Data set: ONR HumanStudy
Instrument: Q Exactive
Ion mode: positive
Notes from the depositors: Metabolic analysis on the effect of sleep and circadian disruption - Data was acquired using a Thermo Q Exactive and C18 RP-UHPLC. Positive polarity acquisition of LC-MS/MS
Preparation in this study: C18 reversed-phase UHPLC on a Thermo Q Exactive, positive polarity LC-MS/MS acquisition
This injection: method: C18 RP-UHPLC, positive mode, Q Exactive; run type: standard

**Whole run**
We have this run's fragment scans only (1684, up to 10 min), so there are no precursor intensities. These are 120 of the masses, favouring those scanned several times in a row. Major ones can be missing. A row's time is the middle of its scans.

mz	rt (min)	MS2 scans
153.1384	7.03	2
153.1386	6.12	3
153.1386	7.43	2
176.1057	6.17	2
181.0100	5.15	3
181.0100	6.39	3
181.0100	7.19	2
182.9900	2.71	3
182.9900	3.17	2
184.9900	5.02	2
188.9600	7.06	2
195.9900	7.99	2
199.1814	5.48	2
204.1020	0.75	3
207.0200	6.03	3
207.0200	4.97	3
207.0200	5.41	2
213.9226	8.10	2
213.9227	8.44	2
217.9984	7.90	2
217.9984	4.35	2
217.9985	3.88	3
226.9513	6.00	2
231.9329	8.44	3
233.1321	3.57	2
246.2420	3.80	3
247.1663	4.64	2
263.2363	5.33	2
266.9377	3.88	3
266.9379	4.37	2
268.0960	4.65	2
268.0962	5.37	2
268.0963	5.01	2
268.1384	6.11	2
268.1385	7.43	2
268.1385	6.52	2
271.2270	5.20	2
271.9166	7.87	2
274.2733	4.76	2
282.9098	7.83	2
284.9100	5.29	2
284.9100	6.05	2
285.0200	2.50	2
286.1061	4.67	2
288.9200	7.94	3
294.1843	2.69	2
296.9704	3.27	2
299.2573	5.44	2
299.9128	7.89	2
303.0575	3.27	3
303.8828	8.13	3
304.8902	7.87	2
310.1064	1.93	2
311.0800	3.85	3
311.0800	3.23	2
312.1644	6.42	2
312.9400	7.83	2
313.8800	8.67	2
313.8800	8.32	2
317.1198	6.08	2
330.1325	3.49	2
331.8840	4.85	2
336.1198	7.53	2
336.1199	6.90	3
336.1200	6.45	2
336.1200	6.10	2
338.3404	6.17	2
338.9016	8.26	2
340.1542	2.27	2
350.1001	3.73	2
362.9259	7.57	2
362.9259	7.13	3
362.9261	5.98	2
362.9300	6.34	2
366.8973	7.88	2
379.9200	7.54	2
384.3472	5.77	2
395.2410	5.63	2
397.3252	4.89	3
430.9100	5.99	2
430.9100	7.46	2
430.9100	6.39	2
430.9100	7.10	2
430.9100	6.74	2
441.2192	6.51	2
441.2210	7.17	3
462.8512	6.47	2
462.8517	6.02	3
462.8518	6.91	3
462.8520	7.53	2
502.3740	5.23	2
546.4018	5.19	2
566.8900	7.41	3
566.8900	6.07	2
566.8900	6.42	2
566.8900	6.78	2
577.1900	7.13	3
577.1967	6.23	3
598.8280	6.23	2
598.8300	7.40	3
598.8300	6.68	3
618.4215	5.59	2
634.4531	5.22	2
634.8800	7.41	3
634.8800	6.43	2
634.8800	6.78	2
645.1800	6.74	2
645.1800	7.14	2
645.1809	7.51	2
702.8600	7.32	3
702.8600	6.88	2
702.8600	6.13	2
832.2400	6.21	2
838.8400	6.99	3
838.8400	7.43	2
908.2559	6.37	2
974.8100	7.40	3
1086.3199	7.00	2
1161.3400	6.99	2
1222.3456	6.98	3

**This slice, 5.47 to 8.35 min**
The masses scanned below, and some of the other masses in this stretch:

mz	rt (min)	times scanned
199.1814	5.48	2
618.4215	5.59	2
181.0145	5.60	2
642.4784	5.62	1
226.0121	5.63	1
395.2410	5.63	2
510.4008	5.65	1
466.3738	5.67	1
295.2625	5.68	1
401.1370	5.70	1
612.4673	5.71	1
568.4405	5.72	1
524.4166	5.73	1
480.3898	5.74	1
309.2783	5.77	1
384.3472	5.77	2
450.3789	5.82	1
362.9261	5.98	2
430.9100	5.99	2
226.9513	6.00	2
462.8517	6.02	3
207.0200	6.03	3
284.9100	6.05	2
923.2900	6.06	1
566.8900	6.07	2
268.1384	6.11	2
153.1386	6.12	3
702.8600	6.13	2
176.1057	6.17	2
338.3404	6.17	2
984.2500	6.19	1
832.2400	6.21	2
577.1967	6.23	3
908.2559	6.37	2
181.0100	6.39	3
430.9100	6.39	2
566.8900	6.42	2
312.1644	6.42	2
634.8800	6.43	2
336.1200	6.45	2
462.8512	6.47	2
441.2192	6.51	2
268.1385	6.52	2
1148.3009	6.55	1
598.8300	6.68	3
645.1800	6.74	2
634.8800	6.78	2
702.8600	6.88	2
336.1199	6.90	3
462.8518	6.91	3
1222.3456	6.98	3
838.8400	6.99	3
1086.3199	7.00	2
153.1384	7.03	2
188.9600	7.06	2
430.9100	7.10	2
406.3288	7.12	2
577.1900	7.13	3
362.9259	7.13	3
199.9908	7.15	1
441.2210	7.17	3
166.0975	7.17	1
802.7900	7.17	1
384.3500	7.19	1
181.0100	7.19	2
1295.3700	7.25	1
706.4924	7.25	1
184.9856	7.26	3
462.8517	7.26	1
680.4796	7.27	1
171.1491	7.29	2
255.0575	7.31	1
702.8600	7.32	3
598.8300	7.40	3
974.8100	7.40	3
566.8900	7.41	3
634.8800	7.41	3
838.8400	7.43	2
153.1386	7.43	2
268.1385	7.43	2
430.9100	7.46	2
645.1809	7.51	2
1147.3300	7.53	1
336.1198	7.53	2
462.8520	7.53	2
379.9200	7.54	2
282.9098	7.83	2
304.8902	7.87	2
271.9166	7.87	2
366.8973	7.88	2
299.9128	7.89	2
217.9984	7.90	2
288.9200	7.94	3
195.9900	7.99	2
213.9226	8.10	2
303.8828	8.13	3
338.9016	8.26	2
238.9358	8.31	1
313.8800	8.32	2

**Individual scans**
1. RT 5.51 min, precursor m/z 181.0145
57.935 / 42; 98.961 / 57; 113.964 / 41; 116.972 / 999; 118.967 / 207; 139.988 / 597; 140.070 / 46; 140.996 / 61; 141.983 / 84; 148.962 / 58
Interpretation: Likely inorganic or metal-containing ion. (p = 0.80)

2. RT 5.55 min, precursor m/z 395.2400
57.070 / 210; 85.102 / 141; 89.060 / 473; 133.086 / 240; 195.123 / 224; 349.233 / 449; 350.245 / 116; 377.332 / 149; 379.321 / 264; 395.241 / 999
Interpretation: Ion formula probably C20H36NaO6+. (p = 0.73)

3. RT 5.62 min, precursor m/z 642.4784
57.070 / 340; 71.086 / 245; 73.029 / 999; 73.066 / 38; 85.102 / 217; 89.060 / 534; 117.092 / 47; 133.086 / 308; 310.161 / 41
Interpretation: Ion C32H68NO11+, likely [M+NH4]+ of C32H64O11; structure open. (p = 0.97).
Chance of each structure for C32H64O11 [M+NH4]+:
0.15 CCCCCCCCCCCCCOCCOCCOCCOCCOCCOCCOCCOCCOCCOC=O (in silico)
0.05 CCCCCCCCCCCCCOCCOCCOCCOCCOCCOCCOCCOCCOCCC(=O)O
0.80 other

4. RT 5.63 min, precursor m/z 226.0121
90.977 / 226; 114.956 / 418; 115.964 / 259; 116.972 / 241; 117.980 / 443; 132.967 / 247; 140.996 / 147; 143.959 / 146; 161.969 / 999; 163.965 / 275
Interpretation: Likely inorganic or metal-containing ion. (p = 0.80)

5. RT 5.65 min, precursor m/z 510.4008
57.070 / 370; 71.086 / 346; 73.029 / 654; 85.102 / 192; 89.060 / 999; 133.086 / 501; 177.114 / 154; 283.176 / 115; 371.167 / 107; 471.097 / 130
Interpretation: Ion C26H56NO8+, likely [M+NH4]+ of C26H52O8; structure open. (p = 0.98). Likely class: Carboxylic acids and derivatives.
Chance of each structure for C26H52O8 [M+NH4]+:
0.05 CCCCCCCCCCCCCOCCOCCOCCOCCOCCOCCOC=O (in silico)
0.05 CCCCCCCCCCCCCC(=O)OCCOCCOCCOCCOCCOCCO
0.90 other

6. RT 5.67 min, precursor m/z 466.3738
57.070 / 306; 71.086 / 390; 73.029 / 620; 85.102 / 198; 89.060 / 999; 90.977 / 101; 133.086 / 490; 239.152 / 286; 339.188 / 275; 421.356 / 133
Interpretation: Fragment formulas: 85.102 C6H13+, 73.029 C3H5O2+, 71.086 C5H11+, 57.070 C4H9+. Ion formula C24H52NO7+; adduct and structure open. (p = 0.90) Likely class: Carboxylic acids and derivatives.

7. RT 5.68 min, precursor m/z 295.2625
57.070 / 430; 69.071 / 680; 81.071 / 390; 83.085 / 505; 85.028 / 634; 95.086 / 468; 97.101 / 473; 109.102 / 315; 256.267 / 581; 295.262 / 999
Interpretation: Ion formula C19H35O2+; adduct and structure open. (p = 1.00)

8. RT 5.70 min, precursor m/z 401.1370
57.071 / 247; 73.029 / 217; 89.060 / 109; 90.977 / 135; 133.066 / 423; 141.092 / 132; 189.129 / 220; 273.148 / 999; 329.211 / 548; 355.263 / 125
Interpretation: No confident formula. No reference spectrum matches.

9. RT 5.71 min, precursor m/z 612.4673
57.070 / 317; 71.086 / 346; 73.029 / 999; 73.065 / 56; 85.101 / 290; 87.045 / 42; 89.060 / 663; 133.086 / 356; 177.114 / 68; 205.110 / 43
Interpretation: Ion C31H66NO10+, likely [M+NH4]+ of C31H62O10; structure open. (p = 0.98)

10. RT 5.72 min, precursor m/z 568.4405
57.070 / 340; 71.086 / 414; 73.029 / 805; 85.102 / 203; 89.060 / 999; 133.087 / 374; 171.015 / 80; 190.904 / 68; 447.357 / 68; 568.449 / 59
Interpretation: Assigned product ions: 89.060 C4H9O2+, 73.029 C3H5O2+. Ion C29H62NO9+, likely [M+NH4]+ of C29H58O9; structure open. (p = 0.97) Likely class: Carboxylic acids and derivatives.

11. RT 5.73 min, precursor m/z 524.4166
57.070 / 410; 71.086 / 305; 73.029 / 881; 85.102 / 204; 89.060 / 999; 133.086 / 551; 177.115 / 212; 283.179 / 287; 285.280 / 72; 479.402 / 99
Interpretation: Ion formula C27H58NO8+; adduct and structure open. (p = 0.99) Likely class: Carboxylic acids and derivatives.

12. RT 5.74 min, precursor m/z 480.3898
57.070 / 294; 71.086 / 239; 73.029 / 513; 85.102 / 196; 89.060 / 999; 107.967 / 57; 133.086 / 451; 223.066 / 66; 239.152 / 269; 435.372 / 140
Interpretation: Peaks explained: 73.029 C3H5O2+, 71.086 C5H11+, 57.070 C4H9+. Ion formula C25H54NO7+; adduct and structure open. (p = 0.96) Likely class: Carboxylic acids and derivatives.

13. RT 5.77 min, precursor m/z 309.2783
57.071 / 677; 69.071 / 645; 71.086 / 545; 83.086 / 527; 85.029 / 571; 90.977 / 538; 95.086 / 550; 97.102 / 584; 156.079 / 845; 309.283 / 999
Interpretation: No confident formula. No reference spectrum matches.

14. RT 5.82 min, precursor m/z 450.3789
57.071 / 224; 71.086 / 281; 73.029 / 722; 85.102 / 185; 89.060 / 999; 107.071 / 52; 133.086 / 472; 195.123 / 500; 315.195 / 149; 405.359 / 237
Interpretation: Ion C24H52NO6+, likely [M+NH4]+ of C24H48O6; structure open. (p = 0.98). Likely class: Carboxylic acids and derivatives.
Chance of each structure for C24H48O6 [M+NH4]+:
0.20 CCCCCCCCCCCCCCCOCCOCCOCCOCCOC=O (in silico)
0.80 other

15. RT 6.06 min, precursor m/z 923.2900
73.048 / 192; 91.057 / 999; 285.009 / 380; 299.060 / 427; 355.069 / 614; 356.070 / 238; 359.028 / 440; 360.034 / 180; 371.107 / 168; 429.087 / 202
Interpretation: Likely siloxane background ion. (p = 0.95)

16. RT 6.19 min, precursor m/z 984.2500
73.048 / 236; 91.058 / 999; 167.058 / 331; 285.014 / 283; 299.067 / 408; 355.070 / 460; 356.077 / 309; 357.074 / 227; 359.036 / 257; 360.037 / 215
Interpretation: Likely siloxane background ion. (p = 0.95)

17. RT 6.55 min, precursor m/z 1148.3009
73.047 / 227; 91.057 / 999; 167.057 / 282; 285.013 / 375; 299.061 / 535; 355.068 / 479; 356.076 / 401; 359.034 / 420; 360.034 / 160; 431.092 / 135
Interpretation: Likely siloxane background ion. (p = 0.95)

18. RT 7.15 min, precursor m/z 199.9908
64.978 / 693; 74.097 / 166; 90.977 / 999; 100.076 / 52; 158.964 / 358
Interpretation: Likely inorganic or metal-containing ion. (p = 0.80)

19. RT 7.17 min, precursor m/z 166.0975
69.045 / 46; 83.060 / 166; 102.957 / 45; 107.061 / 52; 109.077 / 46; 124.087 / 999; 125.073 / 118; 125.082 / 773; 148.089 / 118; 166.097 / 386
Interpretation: Losses from the precursor: C2H2O to 124.087. Assigned ions: 124.087 C6H10N3+, 109.077 C6H9N2+, 107.061 C6H7N2+, 83.060 C4H7N2+, 69.045 C3H5N2+. Ion C8H12N3O+, likely [M+H]+ of C8H11N3O; structure open. (p = 0.89).
Chance of each structure for C8H11N3O [M+H]+:
0.09 N-(2,5-dimethylpyrimidin-4-yl)acetamide, CC(=O)Nc1nc(C)ncc1C (in silico)
0.04 CC(=O)Nc1cnc(C)nc1C (in silico)
0.04 CC(=O)Nc1nc(C)cnc1C (in silico)
0.83 other

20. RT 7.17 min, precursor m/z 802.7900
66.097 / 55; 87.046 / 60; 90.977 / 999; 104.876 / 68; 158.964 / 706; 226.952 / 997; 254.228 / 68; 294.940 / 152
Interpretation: Probably not a sample metabolite as such: salt cluster ion, C9H13O20Cl2Na11K+. (p = 0.70)

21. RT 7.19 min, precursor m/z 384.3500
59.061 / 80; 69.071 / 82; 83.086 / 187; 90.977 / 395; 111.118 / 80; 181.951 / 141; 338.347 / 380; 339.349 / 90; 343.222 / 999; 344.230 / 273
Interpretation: No confident formula. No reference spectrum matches.

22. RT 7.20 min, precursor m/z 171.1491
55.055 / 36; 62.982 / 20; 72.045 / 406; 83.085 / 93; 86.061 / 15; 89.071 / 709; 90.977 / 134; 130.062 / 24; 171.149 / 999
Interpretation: Fragment formulas: 89.071 C3H9N2O+, 83.085 C6H11+, 72.045 C3H6NO+. [M+H]+ of C9H18N2O, probably 3-Cyclohexyl-1,1-dimethylurea, CN(C)C(=O)NC1CCCCC1. (p = 0.71).
Chance of each structure for C9H18N2O [M+H]+:
0.71 3-Cyclohexyl-1,1-dimethylurea, CN(C)C(=O)NC1CCCCC1
0.29 other

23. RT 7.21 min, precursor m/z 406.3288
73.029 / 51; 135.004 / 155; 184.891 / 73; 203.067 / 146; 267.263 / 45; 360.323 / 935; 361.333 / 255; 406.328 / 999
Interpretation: Losses from the precursor: CH2O2 to 360.323. No confident formula. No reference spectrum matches.

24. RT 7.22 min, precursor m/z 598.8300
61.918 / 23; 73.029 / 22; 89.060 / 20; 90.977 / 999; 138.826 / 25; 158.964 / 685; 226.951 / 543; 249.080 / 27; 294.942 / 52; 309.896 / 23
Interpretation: Likely inorganic or metal-containing ion. (p = 0.80)

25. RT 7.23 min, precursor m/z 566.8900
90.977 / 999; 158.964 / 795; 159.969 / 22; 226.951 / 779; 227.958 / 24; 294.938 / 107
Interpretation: Likely salt cluster ion. (p = 0.80)

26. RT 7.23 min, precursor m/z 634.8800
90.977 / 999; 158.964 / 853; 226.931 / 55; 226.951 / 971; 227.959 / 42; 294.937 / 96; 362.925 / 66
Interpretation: Likely salt cluster ion. (p = 0.80)

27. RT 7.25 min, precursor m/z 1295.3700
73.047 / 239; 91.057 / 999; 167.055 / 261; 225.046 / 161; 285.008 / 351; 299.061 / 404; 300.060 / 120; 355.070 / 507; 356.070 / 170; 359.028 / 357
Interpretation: Likely siloxane background ion. (p = 0.95)

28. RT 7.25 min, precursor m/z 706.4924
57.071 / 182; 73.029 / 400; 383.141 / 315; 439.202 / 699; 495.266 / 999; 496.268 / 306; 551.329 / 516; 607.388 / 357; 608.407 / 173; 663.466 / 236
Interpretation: No confident formula. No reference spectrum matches.

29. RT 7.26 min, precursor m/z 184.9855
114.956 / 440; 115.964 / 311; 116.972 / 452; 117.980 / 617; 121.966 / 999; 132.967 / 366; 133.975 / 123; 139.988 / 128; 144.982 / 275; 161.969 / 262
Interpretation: Likely inorganic or metal-containing ion. (p = 0.80)

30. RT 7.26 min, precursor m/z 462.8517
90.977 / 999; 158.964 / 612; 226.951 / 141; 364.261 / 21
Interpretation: Probably not a sample metabolite as such: salt cluster ion, C4H8O10Cl2Na6K+. (p = 0.87)

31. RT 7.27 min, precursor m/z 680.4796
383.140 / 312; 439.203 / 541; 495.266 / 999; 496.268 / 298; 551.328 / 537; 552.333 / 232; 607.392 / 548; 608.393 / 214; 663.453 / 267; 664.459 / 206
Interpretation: Losses from the precursor: NH3 to 663.453. Peaks explained: 607.392 C38H56O4P+, 551.328 C34H48O4P+, 495.266 C30H40O4P+, 439.203 C26H32O4P+. [M+NH4]+ of C42H63O4P, probably Tris(2,4-di-tert-butylphenyl)phosphate, CC(C)(C)c1ccc(OP(=O)(Oc2ccc(C(C)(C)C)cc2C(C)(C)C)Oc2ccc(C(C)(C)C)cc2C(C)(C)C)c(C(C)(C)C)c1. (p = 0.86). Likely class: Organic phosphoric acids and derivatives.
Chance of each structure for C42H63O4P [M+NH4]+:
0.86 Tris(2,4-di-tert-butylphenyl)phosphate, CC(C)(C)c1ccc(OP(=O)(Oc2ccc(C(C)(C)C)cc2C(C)(C)C)Oc2ccc(C(C)(C)C)cc2C(C)(C)C)c(C(C)(C)C)c1
0.14 other

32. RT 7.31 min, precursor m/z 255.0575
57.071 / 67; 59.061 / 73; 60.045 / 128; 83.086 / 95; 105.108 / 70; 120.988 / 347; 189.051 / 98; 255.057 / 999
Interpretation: Tentative formulas, best first: C8H12N2NaO6+ 0.09. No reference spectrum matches.

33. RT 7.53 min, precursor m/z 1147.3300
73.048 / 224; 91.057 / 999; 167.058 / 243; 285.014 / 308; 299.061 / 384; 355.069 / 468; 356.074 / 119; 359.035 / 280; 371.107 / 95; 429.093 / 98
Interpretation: Likely siloxane background ion. (p = 0.95)

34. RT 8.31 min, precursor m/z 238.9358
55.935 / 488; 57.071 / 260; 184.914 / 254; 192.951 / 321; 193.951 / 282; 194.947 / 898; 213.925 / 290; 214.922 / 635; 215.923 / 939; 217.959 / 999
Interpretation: Likely inorganic or metal-containing ion. (p = 0.80)

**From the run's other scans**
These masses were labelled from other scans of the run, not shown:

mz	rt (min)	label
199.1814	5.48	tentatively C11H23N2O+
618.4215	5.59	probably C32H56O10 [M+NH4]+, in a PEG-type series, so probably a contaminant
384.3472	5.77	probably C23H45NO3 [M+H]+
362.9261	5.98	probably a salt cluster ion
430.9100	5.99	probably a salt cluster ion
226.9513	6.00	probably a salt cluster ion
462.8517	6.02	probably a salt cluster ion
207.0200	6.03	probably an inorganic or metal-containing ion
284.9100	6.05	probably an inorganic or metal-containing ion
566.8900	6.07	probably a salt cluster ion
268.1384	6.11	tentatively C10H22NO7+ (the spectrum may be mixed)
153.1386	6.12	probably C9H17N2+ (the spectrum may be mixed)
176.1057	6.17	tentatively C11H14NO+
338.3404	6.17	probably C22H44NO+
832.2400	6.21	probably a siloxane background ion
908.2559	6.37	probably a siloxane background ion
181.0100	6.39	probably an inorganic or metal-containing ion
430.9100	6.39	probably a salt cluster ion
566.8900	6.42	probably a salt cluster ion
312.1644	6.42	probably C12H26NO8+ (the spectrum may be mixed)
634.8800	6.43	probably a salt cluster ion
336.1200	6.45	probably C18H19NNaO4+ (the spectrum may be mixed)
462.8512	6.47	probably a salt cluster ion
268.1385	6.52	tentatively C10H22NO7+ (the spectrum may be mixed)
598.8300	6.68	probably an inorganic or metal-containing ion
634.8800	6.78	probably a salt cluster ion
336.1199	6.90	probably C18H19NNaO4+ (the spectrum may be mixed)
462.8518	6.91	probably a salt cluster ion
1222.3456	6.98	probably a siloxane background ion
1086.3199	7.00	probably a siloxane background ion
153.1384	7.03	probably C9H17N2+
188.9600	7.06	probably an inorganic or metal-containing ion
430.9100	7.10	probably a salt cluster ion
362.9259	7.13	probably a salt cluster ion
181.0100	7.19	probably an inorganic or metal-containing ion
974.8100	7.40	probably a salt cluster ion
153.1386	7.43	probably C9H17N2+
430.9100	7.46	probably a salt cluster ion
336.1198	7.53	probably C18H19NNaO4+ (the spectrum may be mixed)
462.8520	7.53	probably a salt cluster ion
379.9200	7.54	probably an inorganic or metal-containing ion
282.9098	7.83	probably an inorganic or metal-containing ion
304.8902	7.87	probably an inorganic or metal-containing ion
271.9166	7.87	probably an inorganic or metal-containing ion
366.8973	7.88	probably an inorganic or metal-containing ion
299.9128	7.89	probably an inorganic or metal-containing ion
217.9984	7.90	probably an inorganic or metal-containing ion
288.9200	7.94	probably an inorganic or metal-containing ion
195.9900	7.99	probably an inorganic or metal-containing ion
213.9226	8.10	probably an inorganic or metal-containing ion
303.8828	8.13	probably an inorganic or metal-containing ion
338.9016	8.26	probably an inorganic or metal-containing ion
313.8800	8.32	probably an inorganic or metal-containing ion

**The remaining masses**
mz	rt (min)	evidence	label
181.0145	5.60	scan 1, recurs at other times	probably an inorganic or metal-containing ion (perhaps background, or a peak's tail)
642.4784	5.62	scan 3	probably C32H64O11 [M+NH4]+
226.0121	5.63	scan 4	probably an inorganic or metal-containing ion
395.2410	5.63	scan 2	tentatively C20H36NaO6+
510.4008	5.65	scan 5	probably C26H52O8 [M+NH4]+
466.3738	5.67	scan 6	C24H52NO7+
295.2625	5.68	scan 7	C19H35O2+
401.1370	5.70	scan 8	unknown
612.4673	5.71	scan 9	probably C31H62O10 [M+NH4]+
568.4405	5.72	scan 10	probably C29H58O9 [M+NH4]+
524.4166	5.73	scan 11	C27H58NO8+
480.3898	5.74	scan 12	C25H54NO7+
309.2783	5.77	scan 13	unknown
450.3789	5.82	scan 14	probably C24H48O6 [M+NH4]+
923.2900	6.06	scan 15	probably a siloxane background ion
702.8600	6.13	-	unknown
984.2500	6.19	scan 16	probably a siloxane background ion
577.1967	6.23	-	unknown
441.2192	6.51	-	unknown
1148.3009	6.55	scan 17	probably a siloxane background ion
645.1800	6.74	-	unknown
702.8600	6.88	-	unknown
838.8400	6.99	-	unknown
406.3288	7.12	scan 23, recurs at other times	unknown (perhaps background, or a peak's tail)
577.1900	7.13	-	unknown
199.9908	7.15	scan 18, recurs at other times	probably an inorganic or metal-containing ion (perhaps background, or a peak's tail)
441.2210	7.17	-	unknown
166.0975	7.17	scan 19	probably C8H11N3O [M+H]+
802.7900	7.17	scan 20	probably a salt cluster ion
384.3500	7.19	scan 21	unknown
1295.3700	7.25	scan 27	probably a siloxane background ion
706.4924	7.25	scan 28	unknown
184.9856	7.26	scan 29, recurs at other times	probably an inorganic or metal-containing ion (perhaps background, or a peak's tail)
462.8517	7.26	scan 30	probably a salt cluster ion
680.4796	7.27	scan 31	likely Tris(2,4-di-tert-butylphenyl)phosphate, C42H63O4P [M+NH4]+, usually a lab contaminant
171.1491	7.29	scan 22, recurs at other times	likely 3-Cyclohexyl-1,1-dimethylurea, C9H18N2O [M+H]+ (perhaps background, or a peak's tail)
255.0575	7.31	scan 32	unknown
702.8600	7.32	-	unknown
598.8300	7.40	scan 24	probably an inorganic or metal-containing ion
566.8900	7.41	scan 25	probably a salt cluster ion
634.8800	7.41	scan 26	probably a salt cluster ion
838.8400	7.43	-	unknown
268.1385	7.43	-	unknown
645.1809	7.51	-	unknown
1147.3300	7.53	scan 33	probably a siloxane background ion
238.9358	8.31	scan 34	probably an inorganic or metal-containing ion